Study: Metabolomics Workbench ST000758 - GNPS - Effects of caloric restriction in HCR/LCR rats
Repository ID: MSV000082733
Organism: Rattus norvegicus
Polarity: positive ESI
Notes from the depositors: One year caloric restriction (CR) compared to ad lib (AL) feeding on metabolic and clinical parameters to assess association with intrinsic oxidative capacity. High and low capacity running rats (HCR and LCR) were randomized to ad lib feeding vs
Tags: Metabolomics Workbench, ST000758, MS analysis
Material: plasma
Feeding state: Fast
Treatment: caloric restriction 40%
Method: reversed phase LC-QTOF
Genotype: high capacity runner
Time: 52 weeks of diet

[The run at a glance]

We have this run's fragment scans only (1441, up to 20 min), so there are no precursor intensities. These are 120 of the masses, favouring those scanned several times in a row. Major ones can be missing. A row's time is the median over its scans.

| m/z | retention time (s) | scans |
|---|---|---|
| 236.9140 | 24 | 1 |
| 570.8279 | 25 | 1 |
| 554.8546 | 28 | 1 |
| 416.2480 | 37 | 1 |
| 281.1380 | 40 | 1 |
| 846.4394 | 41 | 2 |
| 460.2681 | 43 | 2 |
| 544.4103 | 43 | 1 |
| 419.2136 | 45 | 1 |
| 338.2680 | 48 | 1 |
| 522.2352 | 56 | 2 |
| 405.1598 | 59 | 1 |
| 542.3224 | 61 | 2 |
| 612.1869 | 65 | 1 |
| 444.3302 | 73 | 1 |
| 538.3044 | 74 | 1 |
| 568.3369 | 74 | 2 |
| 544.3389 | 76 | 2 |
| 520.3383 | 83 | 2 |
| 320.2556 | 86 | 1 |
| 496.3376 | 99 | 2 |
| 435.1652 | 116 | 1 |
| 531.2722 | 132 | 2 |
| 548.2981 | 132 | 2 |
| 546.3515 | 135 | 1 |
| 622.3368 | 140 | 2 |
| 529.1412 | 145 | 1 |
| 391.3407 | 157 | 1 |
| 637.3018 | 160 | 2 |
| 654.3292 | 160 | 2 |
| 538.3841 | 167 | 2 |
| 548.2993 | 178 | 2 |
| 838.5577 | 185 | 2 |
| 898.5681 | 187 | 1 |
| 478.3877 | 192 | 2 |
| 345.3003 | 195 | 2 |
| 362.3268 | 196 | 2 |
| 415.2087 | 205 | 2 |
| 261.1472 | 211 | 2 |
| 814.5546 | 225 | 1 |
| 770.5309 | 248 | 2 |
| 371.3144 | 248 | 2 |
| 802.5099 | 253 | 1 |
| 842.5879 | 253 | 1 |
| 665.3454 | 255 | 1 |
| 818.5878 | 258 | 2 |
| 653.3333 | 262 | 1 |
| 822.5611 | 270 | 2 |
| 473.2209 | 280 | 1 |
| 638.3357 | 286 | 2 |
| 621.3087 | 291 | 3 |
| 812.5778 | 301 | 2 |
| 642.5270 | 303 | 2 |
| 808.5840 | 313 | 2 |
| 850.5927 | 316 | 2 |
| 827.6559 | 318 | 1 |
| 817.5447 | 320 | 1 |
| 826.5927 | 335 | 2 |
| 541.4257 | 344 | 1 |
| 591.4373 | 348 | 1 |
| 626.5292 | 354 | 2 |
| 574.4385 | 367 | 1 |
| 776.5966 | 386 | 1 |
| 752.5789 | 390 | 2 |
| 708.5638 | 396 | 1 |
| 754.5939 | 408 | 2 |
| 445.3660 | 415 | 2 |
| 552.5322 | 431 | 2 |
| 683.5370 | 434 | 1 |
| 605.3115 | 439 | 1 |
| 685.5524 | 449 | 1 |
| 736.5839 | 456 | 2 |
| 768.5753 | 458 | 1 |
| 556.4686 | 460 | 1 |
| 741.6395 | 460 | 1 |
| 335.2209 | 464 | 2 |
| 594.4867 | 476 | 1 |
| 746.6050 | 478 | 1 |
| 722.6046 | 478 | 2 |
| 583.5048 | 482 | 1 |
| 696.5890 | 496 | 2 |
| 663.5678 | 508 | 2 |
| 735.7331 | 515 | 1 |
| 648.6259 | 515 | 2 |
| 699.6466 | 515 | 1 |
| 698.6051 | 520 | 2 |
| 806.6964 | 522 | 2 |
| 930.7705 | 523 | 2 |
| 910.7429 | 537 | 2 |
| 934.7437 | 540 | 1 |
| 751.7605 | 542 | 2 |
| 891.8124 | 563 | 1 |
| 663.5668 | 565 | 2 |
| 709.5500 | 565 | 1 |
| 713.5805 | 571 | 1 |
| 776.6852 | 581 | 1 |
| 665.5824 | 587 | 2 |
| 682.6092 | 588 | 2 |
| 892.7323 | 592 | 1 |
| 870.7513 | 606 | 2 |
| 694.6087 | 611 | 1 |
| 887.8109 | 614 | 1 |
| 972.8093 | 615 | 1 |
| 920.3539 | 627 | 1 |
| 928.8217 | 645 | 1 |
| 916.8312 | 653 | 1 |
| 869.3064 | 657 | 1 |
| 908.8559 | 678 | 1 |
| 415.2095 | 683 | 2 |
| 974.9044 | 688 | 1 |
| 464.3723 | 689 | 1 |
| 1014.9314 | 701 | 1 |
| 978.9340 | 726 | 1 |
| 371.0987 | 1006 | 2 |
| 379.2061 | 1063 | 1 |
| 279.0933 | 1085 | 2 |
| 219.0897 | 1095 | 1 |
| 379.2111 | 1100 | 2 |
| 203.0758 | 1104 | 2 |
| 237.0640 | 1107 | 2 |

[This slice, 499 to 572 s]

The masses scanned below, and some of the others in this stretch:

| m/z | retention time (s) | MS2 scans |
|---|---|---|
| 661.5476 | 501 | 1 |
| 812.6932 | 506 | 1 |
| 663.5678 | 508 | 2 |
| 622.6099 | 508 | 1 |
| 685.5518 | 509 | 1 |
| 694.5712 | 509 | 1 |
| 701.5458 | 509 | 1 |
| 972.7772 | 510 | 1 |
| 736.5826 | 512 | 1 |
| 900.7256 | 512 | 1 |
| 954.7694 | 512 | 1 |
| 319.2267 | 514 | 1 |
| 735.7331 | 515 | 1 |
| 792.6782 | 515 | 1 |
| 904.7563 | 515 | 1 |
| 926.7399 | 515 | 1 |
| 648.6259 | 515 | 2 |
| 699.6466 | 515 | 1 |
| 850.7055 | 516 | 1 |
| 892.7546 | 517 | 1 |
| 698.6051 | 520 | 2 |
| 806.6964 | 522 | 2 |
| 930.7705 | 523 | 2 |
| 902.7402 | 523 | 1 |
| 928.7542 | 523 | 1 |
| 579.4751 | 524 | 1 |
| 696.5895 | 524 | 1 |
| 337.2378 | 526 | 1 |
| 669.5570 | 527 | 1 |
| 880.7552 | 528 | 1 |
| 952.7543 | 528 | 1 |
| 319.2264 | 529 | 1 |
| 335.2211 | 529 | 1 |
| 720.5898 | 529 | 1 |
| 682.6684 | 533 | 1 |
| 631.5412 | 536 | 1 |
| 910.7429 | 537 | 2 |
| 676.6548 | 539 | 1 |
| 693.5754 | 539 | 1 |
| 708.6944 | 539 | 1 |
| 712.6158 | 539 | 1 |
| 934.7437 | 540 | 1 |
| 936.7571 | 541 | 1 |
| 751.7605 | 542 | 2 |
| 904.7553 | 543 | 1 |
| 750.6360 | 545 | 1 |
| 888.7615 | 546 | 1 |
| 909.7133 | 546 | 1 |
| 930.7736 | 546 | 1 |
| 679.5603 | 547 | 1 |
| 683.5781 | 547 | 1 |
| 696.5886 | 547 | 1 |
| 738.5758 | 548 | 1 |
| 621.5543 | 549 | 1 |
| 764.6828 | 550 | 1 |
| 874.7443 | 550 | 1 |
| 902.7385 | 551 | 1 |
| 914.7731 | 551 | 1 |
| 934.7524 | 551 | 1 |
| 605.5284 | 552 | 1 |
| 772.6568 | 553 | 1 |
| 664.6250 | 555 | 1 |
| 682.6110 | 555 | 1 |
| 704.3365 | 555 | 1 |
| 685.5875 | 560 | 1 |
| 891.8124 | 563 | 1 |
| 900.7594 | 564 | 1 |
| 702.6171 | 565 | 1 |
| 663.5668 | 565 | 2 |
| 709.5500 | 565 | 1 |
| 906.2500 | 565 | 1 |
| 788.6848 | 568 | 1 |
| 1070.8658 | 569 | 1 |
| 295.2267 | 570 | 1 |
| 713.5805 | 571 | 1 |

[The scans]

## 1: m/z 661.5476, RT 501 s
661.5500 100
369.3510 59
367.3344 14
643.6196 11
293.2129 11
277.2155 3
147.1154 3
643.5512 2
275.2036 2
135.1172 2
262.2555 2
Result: A weak lead: CE 18:4;O, C45H72O3, [M+H]+. Confidence 0.70.
Fragment ions:
  661.5500 C45H73O3+ precursor
  643.5512 C45H71O2+ (loss of H2O)
  369.3510 C27H45+
  367.3344 C27H43+
  293.2129 C18H29O3+
  277.2155 C18H29O2+

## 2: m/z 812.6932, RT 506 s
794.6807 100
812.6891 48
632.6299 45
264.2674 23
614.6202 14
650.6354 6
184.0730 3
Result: The ion is C48H94NO8+.

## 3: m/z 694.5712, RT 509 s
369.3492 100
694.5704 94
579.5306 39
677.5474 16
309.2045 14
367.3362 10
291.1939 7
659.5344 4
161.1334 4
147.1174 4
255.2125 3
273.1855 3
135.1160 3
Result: Formula candidates: C40H76N3O6+, score 0.43. Mass differences fit NH3 to 677.5474.

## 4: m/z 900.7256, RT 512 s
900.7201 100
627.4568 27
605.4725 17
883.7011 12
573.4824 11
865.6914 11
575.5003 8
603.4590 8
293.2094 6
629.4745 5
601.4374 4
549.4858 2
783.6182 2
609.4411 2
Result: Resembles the [M+NH4]+ spectrum of TG 50:5 (m/z 842.7232); the precursor differs by +C2H2O2. So [M+NH4]+ of C55H94O8. The formula is firmer than the structure.
Fragment ions:
  900.7201 C55H98NO8+ precursor
  883.7011 C55H95O8+ (loss of NH3)
  865.6914 C55H93O7+ (loss of H2O + NH3)
  629.4745 C39H65O6+
  603.4590 C37H63O6+
  575.5003 C37H67O4+

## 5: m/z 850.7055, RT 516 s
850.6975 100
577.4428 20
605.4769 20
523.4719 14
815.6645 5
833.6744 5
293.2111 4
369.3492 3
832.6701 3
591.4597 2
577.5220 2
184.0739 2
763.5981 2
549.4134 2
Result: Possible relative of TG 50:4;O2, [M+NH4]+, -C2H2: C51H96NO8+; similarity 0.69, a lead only.

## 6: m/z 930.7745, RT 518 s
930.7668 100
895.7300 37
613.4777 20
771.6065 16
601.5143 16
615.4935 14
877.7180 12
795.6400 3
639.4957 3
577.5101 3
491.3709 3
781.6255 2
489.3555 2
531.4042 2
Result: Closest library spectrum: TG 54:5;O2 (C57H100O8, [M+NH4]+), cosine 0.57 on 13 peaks; too weak to name it.

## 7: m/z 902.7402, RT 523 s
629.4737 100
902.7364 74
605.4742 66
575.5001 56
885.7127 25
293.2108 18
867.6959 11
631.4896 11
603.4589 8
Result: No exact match. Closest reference: TG 50:4;O2 ([M+NH4]+ 876.7287), shifted by +26.0157 (+C2H2). Ion C55H100NO8+, neutral C55H96O8. Reads as C2H2 more (two carbons and a double bond). The formula is firmer than the structure.
Fragment ions:
  902.7364 C55H100NO8+ precursor
  885.7127 C55H97O8+ (loss of NH3)
  631.4896 C39H67O6+
  629.4737 C39H65O6+
  605.4742 C37H65O6+
  575.5001 C37H67O4+
  293.2108 C18H29O3+

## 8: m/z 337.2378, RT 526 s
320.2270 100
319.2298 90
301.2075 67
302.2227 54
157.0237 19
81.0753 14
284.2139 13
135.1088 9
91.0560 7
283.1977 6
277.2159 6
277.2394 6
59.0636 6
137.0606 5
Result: Best ion formula, uncertain: C20H33O4+.

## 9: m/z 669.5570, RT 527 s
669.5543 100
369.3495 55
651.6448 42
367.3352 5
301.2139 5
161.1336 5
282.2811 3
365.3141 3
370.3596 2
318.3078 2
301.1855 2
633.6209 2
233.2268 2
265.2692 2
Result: The ion is C42H78KO3+. This ion alone may not settle the call. Confidence 0.98.
Fragment ions:
  669.5543 C42H78KO3+ precursor
  369.3495 C27H45+
  367.3352 C27H43+
  233.2268 C17H29+
  161.1336 C12H17+

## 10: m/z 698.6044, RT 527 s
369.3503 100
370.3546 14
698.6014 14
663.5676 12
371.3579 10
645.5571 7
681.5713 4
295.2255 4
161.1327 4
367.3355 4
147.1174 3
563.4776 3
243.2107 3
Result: Ion C45H80NO4+, likely [M+NH4]+ of C45H76O4; structure open. Confidence 0.93. Likely class: Steroids and steroid derivatives.
Fragment ions:
  698.6014 C45H80NO4+ precursor
  663.5676 C45H75O3+ (loss of H2O + NH3)
  645.5571 C45H73O2+ (loss of 2 H2O + NH3)
  369.3503 C27H45+
  295.2255 C18H31O3+

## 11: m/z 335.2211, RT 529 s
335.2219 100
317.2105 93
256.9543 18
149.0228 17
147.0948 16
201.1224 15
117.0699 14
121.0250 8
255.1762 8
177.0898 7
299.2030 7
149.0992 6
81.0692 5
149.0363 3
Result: Ion C20H31O4+, likely [M+H]+ of C20H30O4; structure open. Confidence 0.73.
Fragment ions:
  335.2219 C20H31O4+ precursor
  317.2105 C20H29O3+ (loss of H2O)
  299.2030 C20H27O2+ (loss of 2 H2O)
  255.1762 C18H23O+
  177.0898 C11H13O2+ (loss of C9H18O2)
  149.0228 C8H5O3+ (loss of C12H26O)
  117.0699 C9H9+
  81.0692 C6H9+

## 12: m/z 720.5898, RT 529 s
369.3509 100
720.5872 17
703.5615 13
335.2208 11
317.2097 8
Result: Best ion formula, uncertain: C45H79NNaO4+. This ion alone may not settle the call. Confidence 0.89.
Fragment ions:
  720.5872 C45H79NNaO4+ precursor
  703.5615 C45H76NaO4+ (loss of NH3)

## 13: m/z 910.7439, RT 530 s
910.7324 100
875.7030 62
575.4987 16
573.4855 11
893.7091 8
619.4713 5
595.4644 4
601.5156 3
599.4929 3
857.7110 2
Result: Best ion formula, uncertain: C57H100NO7+.

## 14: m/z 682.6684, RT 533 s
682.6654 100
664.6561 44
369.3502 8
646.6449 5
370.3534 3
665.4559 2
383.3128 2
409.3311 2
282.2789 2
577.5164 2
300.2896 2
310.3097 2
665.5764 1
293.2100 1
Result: A weak lead: Cer 43:0;O3, C43H87NO4, [M+H]+. Confidence 0.53.
Fragment ions:
  682.6654 C43H88NO4+ precursor
  664.6561 C43H86NO3+ (loss of H2O)
  369.3502 C27H45+
  300.2896 C18H38NO2+
  282.2789 C18H36NO+

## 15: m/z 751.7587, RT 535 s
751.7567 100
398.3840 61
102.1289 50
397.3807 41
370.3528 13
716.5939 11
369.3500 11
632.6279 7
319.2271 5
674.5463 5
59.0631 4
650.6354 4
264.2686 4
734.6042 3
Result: Formula candidates: C48H99N2O3+, score 0.14. Small ions: 102.1289 C6H16N+.

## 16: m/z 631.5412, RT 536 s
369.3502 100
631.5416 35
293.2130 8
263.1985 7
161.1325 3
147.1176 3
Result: A weak lead: CE 17:4, C44H70O2, [M+H]+. Confidence 0.93.
Fragment ions:
  631.5416 C44H71O2+ precursor
  369.3502 C27H45+

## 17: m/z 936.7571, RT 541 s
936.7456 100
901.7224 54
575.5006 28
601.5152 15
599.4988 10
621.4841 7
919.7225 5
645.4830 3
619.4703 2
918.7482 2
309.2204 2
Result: Best ion formula, uncertain: C59H102NO7+.
Fragment ions:
  901.7224 C59H97O6+ (loss of H2O + NH3)
  621.4841 C41H65O4+
  601.5152 C39H69O4+
  575.5006 C37H67O4+

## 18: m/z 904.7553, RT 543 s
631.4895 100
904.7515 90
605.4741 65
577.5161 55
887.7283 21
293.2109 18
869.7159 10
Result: C55H98O8, [M+NH4]+: TG 52:4;O2 or an isomer (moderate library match). Belongs to triacylglycerol.
Fragment ions:
  904.7515 C55H102NO8+ precursor
  887.7283 C55H99O8+ (loss of NH3)
  631.4895 C39H67O6+
  605.4741 C37H65O6+
  577.5161 C37H69O4+
  293.2109 C18H29O3+

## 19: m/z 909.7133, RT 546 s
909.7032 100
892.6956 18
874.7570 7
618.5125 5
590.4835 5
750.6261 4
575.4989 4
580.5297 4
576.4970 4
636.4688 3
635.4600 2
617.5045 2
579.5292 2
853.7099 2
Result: Elutes with scan 18, and together they fit one molecule, C55H98O8, as [M+NH4]+ there and [M+Na]+ here. That would make the ion C55H98NaO8+.

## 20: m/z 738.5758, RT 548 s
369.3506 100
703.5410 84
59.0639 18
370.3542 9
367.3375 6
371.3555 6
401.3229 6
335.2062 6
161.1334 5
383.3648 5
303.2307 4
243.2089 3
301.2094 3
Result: Mass differences fit H2O + NH3 to 703.5410. Small ions: 161.1334 C12H17+.

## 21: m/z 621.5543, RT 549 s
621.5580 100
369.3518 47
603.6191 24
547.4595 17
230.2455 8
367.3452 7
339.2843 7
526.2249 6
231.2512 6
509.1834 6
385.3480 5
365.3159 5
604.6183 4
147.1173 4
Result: Small ions: 147.1173 C11H15+.

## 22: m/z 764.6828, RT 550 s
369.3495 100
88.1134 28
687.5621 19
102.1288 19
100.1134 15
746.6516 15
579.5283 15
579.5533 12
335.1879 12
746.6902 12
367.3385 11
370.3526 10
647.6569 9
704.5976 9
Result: The ion is C51H90NO3+. Confidence 0.91. Likely class: Steroids and steroid derivatives.
Fragment ions:
  579.5533 C41H71O+ (loss of C10H19NO2)
  369.3495 C27H45+
  367.3385 C27H43+

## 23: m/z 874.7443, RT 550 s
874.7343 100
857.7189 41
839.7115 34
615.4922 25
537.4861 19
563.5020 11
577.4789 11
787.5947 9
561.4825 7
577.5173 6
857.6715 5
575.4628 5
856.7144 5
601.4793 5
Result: Mass differences fit NH3 to 857.7189, H2O + NH3 to 839.7115.

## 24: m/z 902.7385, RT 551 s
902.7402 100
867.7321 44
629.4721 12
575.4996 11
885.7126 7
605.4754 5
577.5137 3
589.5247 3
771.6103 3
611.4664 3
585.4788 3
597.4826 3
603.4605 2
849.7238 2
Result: The ion is C55H100NO8+. Confidence 0.99. Likely class: Glycerolipids.
Fragment ions:
  902.7402 C55H100NO8+ precursor
  885.7126 C55H97O8+ (loss of NH3)
  849.7238 C52H97O8+ (loss of C3H3N)
  771.6103 C48H83O7+ (loss of C7H17NO)
  605.4754 C37H65O6+
  603.4605 C37H63O6+
  589.5247 C38H69O4+
  575.4996 C37H67O4+

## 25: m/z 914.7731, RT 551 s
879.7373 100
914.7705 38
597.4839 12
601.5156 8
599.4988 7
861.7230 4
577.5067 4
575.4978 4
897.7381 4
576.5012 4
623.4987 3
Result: Ion C57H104NO7+, likely [M+NH4]+ of C57H100O7; structure open. Confidence 0.98. Likely class: Glycerolipids.
Fragment ions:
  879.7373 C57H99O6+ (loss of H2O + NH3)
  601.5156 C39H69O4+
  597.4839 C39H65O4+
  577.5067 C33H69O7+
  576.5012 C36H66NO4+

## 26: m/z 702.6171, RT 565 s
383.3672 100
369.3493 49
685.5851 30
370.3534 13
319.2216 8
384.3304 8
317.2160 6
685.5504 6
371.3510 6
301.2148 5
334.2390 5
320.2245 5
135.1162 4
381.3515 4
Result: Ion C48H80NO2+, likely [M+NH4]+ of C48H76O2; structure open. Confidence 0.83. Likely class: Steroids and steroid derivatives.
Candidates for C48H76O2 [M+NH4]+, with the chance of each:
  SE 28:1/20:5, CCC=CCC=CCC=CCC=CCC=CCCCC(=O)OC1CCC2(C)C(=CCC3C2CCC2(C)C(C(C)CCC(C)C(C)C)CCC32)C1 0.15
  SE 28:2/20:4, CCCCCC=CCC=CCC=CCC=CCCCC(=O)OC1CCC2(C)C(=CCC3C2CCC2(C)C(C(C)C=CC(C)C(C)C)CCC32)C1 0.13
  CCC=CCC=CCC=CCC=CCC=CCCC(=O)OC1CCC2(C)C(=CCC3C2CCC2(C)C(C(C)CCC(CC)C(C)C)CCC32)C1 0.13
  CCC=CCC=CCC=CCC=CCCCCCC(=O)OC1CCC2(C)C(=CCC3C2CCC2(C)C(C(C)C=CC(CC)C(C)C)CCC32)C1 0.08
  something else 0.51
Fragment ions:
  383.3672 C28H47+
  369.3493 C27H45+
  301.2148 C20H29O2+
  135.1162 C10H15+

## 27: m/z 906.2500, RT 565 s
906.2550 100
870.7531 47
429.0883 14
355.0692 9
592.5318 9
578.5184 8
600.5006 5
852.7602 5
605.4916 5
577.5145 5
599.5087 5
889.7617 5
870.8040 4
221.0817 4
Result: Likely siloxane background ion. This scan alone may not settle the call. Confidence 0.90.

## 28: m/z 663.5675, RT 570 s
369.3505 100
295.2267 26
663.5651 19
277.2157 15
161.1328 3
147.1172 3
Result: Ion C45H75O3+, likely [M+H]+ of C45H74O3; structure open. Confidence 1.00. Likely class: Steroids and steroid derivatives.
Candidates for C45H74O3 [M+H]+, with the chance of each:
  CCCCCc1oc(CCCCCCC(=O)OC2CCC3(C)C(=CCC4C3CCC3(C)C(C(C)CCCC(C)C)CCC43)C2)c(C)c1C 0.14
  something else 0.86
Fragment ions:
  663.5651 C45H75O3+ precursor
  369.3505 C27H45+
  295.2267 C18H31O3+
  277.2157 C18H29O2+

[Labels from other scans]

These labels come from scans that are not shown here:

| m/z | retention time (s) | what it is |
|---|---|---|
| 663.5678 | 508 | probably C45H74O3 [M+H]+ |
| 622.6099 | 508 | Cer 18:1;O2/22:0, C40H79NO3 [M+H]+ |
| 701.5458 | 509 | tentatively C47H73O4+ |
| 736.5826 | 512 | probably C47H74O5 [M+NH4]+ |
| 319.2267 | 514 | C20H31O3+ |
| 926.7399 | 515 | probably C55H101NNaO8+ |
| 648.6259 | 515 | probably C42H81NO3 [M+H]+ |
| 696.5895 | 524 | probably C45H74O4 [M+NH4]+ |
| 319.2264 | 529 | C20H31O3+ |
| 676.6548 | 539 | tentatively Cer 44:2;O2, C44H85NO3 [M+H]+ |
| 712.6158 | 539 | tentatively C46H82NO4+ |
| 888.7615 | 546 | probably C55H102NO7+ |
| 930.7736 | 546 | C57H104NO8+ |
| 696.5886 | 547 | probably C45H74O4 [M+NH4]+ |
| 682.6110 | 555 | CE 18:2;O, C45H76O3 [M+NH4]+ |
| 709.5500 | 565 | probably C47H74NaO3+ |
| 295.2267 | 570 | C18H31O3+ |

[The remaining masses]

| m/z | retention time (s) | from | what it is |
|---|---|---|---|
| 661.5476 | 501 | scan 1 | tentatively CE 18:4;O, C45H72O3 [M+H]+ |
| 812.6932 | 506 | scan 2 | probably C48H94NO8+ |
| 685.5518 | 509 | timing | probably [M+Na]+ of the molecule that gives 663.5678 (C45H74O3) |
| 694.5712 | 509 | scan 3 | unassigned |
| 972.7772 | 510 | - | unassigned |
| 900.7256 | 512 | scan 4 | probably C55H94O8 [M+NH4]+ |
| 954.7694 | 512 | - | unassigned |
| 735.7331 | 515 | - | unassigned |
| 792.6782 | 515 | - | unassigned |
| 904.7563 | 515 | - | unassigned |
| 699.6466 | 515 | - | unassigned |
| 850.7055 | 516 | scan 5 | unassigned |
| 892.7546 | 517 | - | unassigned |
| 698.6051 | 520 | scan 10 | probably C45H76O4 [M+NH4]+ |
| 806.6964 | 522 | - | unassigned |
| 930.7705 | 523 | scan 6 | unassigned |
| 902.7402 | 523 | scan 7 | probably C55H96O8 [M+NH4]+ |
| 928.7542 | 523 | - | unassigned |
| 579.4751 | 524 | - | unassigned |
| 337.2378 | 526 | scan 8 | tentatively C20H33O4+ |
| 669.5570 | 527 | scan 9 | probably C42H78KO3+ |
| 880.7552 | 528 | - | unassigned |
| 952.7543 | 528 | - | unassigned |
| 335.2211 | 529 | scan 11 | probably C20H30O4 [M+H]+ |
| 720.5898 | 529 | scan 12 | tentatively C45H79NNaO4+ |
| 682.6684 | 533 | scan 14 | tentatively Cer 43:0;O3, C43H87NO4 [M+H]+ |
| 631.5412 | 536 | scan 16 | tentatively CE 17:4, C44H70O2 [M+H]+ |
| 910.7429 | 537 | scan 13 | tentatively C57H100NO7+ |
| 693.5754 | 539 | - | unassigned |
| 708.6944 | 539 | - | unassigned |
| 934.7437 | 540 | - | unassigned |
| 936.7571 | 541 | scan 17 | tentatively C59H102NO7+ |
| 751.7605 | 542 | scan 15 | unassigned |
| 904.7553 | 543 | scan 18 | tentatively TG 52:4;O2 or an isomer, C55H98O8 [M+NH4]+ |
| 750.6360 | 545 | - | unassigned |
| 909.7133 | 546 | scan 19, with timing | probably [M+Na]+ of the molecule that gives 904.7553 (tentatively TG 52:4;O2 or an isomer) |
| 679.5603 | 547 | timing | probably [M+H]+ of the molecule that gives 696.5886 (C45H74O4) |
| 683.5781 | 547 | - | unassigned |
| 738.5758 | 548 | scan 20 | unassigned |
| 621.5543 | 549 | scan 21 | unassigned |
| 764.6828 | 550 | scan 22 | C51H90NO3+ |
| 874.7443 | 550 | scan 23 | unassigned |
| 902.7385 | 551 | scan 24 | C55H100NO8+ |
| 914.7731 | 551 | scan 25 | probably C57H100O7 [M+NH4]+ |
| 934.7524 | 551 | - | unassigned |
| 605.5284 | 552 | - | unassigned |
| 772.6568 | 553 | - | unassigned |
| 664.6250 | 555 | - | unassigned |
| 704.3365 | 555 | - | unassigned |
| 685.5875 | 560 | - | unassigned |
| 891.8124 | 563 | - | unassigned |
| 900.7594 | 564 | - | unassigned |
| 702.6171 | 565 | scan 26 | probably C48H76O2 [M+NH4]+ |
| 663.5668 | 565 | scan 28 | probably C45H74O3 [M+H]+ |
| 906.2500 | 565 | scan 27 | probably a siloxane background ion |
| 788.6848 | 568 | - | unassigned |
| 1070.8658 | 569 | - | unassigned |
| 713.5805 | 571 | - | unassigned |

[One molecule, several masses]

- At 508 s, 2 masses probably come from one molecule, C45H74O3: 663.5678 [M+H]+ and 685.5518 [M+Na]+.
- At 543 s, 2 masses probably come from one molecule, tentatively TG 52:4;O2 or an isomer (C55H98O8): 904.7553 [M+NH4]+ and 909.7133 [M+Na]+.
- At 547 s, 2 masses probably come from one molecule, C45H74O4: 696.5886 [M+NH4]+ and 679.5603 [M+H]+.